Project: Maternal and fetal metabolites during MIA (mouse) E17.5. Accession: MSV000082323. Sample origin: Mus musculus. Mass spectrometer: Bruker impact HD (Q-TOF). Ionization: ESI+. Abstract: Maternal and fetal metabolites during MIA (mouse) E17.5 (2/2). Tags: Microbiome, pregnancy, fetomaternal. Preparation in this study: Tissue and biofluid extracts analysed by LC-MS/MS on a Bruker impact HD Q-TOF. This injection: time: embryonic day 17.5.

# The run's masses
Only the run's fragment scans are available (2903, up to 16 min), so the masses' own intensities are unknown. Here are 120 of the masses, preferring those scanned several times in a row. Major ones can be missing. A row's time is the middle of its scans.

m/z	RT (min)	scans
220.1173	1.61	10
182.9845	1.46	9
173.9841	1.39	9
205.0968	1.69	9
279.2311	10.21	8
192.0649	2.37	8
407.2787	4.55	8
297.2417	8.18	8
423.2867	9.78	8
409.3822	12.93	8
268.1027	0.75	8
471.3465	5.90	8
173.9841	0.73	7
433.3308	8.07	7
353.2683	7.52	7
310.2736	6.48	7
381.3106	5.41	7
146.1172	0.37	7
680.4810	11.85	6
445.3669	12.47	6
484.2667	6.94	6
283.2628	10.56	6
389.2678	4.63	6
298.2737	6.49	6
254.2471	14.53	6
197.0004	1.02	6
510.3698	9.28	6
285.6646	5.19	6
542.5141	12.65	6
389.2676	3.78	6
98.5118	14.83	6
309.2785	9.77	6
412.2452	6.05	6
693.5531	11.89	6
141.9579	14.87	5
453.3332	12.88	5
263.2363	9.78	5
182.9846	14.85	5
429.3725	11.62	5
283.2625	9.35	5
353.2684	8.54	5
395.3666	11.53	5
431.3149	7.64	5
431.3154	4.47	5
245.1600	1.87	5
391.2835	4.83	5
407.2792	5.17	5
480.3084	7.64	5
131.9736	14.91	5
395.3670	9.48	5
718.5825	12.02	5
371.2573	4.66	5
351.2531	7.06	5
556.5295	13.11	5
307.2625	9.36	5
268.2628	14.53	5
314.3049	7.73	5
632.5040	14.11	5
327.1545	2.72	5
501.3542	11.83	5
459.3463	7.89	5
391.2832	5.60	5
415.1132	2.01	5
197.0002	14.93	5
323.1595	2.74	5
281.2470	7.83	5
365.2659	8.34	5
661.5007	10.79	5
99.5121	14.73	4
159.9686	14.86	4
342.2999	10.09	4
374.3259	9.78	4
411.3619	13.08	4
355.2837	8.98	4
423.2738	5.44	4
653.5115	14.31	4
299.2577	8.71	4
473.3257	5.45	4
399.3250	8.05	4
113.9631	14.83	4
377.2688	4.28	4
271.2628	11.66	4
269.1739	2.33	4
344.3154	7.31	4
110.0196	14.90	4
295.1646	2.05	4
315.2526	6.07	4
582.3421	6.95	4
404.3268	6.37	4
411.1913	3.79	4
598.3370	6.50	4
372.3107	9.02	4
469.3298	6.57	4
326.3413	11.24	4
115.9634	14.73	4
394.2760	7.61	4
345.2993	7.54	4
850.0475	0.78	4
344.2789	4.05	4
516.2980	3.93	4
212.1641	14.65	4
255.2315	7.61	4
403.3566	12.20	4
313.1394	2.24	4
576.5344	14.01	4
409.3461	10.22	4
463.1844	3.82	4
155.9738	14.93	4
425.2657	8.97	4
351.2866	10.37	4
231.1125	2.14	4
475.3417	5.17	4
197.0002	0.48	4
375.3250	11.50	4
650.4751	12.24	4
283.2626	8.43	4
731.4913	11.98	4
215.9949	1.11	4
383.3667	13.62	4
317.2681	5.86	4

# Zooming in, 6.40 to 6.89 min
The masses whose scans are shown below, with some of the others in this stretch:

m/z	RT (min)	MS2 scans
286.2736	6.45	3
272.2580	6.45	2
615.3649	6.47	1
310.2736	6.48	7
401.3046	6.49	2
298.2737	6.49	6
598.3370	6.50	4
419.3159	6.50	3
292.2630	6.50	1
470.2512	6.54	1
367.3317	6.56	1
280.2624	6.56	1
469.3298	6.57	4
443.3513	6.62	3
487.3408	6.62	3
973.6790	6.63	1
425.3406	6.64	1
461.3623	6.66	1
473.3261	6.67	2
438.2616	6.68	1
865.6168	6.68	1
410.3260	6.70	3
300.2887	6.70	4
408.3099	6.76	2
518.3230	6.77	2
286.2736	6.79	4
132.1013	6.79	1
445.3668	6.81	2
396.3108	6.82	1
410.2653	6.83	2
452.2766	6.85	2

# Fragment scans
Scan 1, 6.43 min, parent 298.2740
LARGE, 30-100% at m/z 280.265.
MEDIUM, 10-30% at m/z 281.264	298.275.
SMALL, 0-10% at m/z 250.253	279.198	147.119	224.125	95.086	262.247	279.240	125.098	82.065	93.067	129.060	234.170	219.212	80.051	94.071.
The ion is C18H36NO2+. This scan alone may not settle the call.

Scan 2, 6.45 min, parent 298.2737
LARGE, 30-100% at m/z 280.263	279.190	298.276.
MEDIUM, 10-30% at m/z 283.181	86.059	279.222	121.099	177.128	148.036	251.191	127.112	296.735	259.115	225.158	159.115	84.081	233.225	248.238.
The ion is C18H36NO2+.

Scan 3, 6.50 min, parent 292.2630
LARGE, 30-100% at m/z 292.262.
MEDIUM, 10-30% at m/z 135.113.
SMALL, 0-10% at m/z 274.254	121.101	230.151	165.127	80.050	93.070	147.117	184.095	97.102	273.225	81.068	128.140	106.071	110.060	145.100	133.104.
Best ion formula, uncertain: C19H34NO+.

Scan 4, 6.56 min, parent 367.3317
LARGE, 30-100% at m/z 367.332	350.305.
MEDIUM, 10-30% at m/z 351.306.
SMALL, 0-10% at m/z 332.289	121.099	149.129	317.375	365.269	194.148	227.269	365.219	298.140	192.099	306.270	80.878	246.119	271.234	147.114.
Ion C22H43N2O2+, likely [M+H]+ of C22H42N2O2; structure open.
Annotated peaks: 350.305: C22H40NO2+ loss of NH3 | 367.332: precursor

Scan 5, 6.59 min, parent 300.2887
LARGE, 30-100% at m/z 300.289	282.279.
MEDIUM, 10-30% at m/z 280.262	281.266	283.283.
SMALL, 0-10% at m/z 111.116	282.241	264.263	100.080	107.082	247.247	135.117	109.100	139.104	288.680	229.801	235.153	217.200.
The ion is C18H38NO2+.

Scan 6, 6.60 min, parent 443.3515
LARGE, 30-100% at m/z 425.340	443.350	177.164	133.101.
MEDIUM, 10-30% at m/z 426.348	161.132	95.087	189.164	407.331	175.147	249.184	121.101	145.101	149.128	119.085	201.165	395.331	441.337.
The ion is C29H47O3+.
Annotated peaks: 119.085: C9H11+ | 121.101: C9H13+ | 133.101: C10H13+ | 145.101: C11H13+ | 161.132: C12H17+ | 175.147: C13H19+ | 177.164: C13H21+ | 249.184: C16H25O2+ | 407.331: C29H43O+ loss of 2 H2O | 425.340: C29H45O2+ loss of H2O | 426.348: C29H46O2+• | 443.350: precursor

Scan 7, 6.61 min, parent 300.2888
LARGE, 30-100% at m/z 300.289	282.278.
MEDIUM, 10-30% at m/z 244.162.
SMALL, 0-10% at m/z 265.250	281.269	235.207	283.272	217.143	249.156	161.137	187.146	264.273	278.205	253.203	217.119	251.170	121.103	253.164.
The ion is C18H38NO2+.

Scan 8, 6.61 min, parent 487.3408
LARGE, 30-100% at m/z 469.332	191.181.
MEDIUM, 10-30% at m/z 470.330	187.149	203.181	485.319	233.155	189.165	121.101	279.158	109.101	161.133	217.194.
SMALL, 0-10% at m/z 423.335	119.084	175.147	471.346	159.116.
The ion is C30H47O5+.

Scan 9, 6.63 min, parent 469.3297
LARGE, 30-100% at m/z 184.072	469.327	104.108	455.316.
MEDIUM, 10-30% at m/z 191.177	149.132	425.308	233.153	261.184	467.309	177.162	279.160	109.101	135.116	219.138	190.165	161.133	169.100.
Small ions: 169.100 C13H13+, 149.132 C11H17+, 135.116 C10H15+, 109.101 C8H13+.

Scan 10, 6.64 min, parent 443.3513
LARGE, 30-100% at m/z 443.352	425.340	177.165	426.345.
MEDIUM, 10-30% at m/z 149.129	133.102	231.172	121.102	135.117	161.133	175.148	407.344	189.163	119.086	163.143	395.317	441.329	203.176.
The ion is C29H47O3+.

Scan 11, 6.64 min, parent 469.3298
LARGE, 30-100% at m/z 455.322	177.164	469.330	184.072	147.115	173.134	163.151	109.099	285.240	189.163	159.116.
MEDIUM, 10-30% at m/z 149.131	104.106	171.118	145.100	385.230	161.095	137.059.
Small ions: 159.116 C12H15+, 149.131 C11H17+, 145.100 C11H13+, 104.106 C5H14NO+.

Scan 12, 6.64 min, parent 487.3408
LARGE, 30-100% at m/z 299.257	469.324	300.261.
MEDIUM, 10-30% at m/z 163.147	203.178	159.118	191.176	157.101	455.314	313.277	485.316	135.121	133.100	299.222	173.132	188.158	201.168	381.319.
The ion is C30H47O5+.

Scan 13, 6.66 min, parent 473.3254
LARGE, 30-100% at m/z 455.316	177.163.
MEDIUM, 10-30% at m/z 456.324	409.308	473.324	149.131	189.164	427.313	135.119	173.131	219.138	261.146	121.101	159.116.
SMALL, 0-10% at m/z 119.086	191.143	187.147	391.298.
The ion is C29H45O5+.
Annotated peaks: 121.101: C9H13+ | 149.131: C11H17+ | 159.116: C12H15+ | 173.131: C13H17+ | 177.163: C13H21+ | 187.147: C14H19+ | 191.143: C13H19O+ | 219.138: C14H19O2+ | 261.146: C16H21O3+ | 391.298: C28H39O+ | 409.308: C28H41O2+ loss of CH2O2 + H2O | 455.316: C29H43O4+ loss of H2O | 456.324: C29H44O4+• | 473.324: precursor

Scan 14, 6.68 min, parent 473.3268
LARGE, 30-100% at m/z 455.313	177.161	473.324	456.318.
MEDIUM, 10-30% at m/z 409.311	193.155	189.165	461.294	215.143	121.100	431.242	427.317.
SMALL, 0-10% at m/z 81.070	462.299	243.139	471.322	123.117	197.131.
Best ion formula, uncertain: C29H45O5+.

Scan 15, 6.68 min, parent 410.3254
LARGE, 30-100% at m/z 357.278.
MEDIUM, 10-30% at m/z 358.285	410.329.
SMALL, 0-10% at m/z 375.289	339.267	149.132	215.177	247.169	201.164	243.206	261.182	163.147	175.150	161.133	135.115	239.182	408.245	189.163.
[M+NH4]+ of C24H40O4: ChenoDeoxyCholic acid, CC(CCC(=O)O)C1CCC2C3C(O)CC4CC(O)CCC4(C)C3CCC12C, or an isomer much like it. Likely class: Steroids and steroid derivatives.
Annotated peaks: 149.132: C11H17+ | 339.267: C24H35O+ | 357.278: C24H37O2+ loss of 2 H2O + NH3 | 375.289: C24H39O3+ loss of H2O + NH3 | 410.329: precursor

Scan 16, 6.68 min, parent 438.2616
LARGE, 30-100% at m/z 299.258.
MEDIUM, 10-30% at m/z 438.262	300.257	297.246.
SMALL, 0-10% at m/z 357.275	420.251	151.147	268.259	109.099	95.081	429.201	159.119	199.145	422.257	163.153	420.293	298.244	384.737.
Formula candidates: C19H40N3O6S+ 0.09.

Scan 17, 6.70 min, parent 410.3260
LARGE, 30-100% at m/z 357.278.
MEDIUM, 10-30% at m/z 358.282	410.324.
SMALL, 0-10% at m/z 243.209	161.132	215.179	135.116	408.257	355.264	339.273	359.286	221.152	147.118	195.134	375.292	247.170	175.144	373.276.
[M+NH4]+ of C24H40O4; probably ChenoDeoxyCholic acid, CC(CCC(=O)O)C1CCC2C3C(O)CC4CC(O)CCC4(C)C3CCC12C or a near isomer. Likely class: Steroids and steroid derivatives.
Annotated peaks: 135.116: C10H15+ | 161.132: C12H17+ | 215.179: C16H23+ | 357.278: C24H37O2+ loss of 2 H2O + NH3 | 410.324: precursor

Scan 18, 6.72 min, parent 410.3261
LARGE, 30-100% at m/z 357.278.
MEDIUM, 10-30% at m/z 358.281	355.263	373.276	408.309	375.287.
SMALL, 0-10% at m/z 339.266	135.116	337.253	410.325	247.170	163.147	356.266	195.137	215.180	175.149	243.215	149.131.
[M+NH4]+ of C24H40O4; probably ChenoDeoxyCholic acid, CC(CCC(=O)O)C1CCC2C3C(O)CC4CC(O)CCC4(C)C3CCC12C or a near isomer. Likely class: Steroids and steroid derivatives.
Annotated peaks: 135.116: C10H15+ | 163.147: C12H19+ | 195.137: C12H19O2+ | 339.266: C24H35O+ | 357.278: C24H37O2+ loss of 2 H2O + NH3 | 375.287: C24H39O3+ loss of H2O + NH3 | 410.325: precursor

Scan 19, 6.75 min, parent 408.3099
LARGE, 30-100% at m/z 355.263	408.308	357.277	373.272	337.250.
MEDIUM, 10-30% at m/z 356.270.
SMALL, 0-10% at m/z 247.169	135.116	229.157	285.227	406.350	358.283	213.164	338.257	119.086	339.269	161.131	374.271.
Tentatively 7alpha-hydroxy-3-oxo-5beta-cholan-24-oate, CC(CCC(=O)O)C1CCC2C3C(O)CC4CC(=O)CCC4(C)C3CCC12C or a related isomer (C24H38O4, [M+NH4]+). Likely class: Steroids and steroid derivatives.
Chance of each structure for C24H38O4 [M+NH4]+: 7alpha-hydroxy-3-oxo-5beta-cholan-24-oate, CC(CCC(=O)O)C1CCC2C3C(O)CC4CC(=O)CCC4(C)C3CCC12C 40% | 12alpha-hydroxy-3-oxo-5beta-cholan-24-oate, CC(CCC(=O)O)C1CCC2C3CCC4CC(=O)CCC4(C)C3CC(O)C12C 24% | 3beta-Hydroxy-11-oxo-5beta-cholan-24-oic Acid, CC(CCC(=O)O)C1CCC2C3CCC4CC(O)CCC4(C)C3C(=O)CC12C 6% | CC(CCC(=O)O)C1CCC2C3CC(=O)C4CC(O)CCC4(C)C3CCC12C 5% | not listed 25%
Annotated peaks: 119.086: C9H11+ | 135.116: C10H15+ | 161.131: C12H17+ | 213.164: C16H21+ | 247.169: C16H23O2+ | 337.250: C24H33O+ | 355.263: C24H35O2+ loss of 2 H2O + NH3 | 356.270: C24H36O2+• | 373.272: C24H37O3+ loss of H2O + NH3 | 408.308: precursor

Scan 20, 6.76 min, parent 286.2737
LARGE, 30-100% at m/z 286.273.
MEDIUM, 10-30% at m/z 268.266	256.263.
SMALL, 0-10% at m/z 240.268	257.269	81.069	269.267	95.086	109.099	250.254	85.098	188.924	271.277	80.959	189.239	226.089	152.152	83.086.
The ion is C17H36NO2+. This scan alone may not settle the call.

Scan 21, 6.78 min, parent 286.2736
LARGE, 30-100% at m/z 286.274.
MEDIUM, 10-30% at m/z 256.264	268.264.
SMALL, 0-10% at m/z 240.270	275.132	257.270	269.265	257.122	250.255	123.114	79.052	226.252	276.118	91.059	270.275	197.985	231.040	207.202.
The ion is C17H36NO2+. This scan alone may not settle the call.

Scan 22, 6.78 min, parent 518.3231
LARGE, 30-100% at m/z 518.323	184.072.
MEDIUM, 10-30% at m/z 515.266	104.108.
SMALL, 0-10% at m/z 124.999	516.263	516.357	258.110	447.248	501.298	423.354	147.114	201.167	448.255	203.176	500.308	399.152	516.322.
[M+H]+ of LPC 18:3, C26H48NO7P (rule-based lipid annotation).
Annotated peaks: 124.999: C2H6O4P+ | 184.072: C5H15NO4P+ | 258.110: C8H21NO6P+ | 447.248: C22H40O7P+ loss of C4H9N | 518.323: precursor

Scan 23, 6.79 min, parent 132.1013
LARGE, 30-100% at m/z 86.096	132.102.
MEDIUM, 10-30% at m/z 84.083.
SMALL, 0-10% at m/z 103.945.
Ion C6H14NO2+, likely [M+H]+ of C6H13NO2; structure open. Likely class: Carboxylic acids and derivatives.
Annotated peaks: 86.096: C5H12N+ loss of CH2O2 | 132.102: precursor

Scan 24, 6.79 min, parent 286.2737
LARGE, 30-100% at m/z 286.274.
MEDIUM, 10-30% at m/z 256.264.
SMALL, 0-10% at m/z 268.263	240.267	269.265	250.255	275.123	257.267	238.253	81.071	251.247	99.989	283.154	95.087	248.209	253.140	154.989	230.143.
Ion C17H36NO2+, likely [M+H]+ of C17H35NO2; structure open. This scan alone may not settle the call.
Annotated peaks: 238.253: C16H32N+ loss of CH4O2 | 240.267: C16H34N+ loss of CH2O2 | 256.264: C16H34NO+ loss of CH2O | 268.263: C17H34NO+ loss of H2O | 286.274: precursor

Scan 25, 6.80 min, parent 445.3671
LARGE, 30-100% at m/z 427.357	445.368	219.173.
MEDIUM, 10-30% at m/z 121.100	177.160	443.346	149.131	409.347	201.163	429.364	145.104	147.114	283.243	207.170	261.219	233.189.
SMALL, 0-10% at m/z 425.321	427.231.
The ion is C29H49O3+.
Chance of each structure for C29H48O3 [M+H]+: CC1CCC2CCC3(C)C(=CCC4C5(C)CC(O)C(O)C(C)(C)C5CCC43C)C2C1(C)O 11% | not listed 89%
Annotated peaks: 201.163: C15H21+ | 219.173: C15H23O+ | 233.189: C16H25O+ | 261.219: C18H29O+ | 427.357: C29H47O2+ loss of H2O | 445.368: precursor

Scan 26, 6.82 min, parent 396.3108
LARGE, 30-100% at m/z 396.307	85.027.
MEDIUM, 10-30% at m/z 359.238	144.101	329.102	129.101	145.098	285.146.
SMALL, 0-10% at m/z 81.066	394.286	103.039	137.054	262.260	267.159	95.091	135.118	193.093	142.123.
Best ion formula, uncertain: C23H42NO4+.

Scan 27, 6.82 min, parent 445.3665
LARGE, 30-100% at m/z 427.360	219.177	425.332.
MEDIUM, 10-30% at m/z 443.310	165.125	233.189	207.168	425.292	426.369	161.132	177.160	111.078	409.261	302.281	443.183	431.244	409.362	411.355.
Best ion formula, uncertain: C29H49O3+. Much of the strong signal is not assigned to this ion.

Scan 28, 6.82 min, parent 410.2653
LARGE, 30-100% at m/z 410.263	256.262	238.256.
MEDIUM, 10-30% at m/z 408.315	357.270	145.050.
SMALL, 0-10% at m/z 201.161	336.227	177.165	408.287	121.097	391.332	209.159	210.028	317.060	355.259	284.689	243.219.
Unknown.

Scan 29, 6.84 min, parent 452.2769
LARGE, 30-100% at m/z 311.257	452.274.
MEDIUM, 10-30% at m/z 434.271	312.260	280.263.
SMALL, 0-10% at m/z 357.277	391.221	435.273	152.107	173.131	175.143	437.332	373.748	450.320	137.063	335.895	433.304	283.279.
Lipid: LPE 16:1 (C21H42NO7P, [M+H]+).
Annotated peaks: 152.107: C9H14NO+ | 173.131: C13H17+ | 280.263: C18H34NO+ | 311.257: C19H35O3+ | 391.221: C19H36O6P+ loss of C2H7NO | 452.274: precursor

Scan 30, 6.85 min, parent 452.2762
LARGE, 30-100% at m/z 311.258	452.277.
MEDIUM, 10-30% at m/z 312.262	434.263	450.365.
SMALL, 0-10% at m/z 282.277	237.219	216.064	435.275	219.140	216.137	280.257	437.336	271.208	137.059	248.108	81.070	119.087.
[M+H]+ of LPE 16:1, C21H42NO7P (rule-based lipid annotation).
Annotated peaks: 81.070: C6H9+ | 137.059: C8H9O2+ | 216.137: C14H18NO+ | 282.277: C18H36NO+ | 311.258: C19H35O3+ | 452.277: precursor

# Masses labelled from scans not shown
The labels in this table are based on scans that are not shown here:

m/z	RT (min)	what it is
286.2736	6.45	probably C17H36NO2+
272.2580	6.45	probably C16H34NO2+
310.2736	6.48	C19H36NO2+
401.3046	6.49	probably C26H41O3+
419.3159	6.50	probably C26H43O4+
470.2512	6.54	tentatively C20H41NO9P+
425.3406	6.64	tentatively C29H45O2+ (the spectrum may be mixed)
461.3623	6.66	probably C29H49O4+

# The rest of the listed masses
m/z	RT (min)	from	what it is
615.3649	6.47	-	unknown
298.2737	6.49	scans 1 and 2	probably C18H36NO2+
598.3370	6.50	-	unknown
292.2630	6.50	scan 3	tentatively C19H34NO+
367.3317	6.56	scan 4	probably C22H42N2O2 [M+H]+
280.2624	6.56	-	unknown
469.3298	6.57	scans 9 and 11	unknown
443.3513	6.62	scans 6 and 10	C29H47O3+
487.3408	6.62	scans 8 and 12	probably C30H47O5+
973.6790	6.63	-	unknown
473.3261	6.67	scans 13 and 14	C29H45O5+
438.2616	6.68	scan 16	unknown
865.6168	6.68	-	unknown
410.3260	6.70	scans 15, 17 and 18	ChenoDeoxyCholic acid or an isomer, C24H40O4 [M+NH4]+
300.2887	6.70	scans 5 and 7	probably C18H38NO2+
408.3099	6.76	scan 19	tentatively 7alpha-hydroxy-3-oxo-5beta-cholan-24-oate or an isomer, C24H38O4 [M+NH4]+
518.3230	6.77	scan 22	LPC 18:3, C26H48NO7P [M+H]+
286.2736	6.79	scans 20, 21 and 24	probably C17H35NO2 [M+H]+
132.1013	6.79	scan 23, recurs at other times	probably C6H13NO2 [M+H]+ (perhaps background, or a peak's tail)
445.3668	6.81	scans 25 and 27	C29H49O3+
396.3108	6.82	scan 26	tentatively C23H42NO4+
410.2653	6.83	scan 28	unknown
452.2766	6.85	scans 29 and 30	LPE 16:1, C21H42NO7P [M+H]+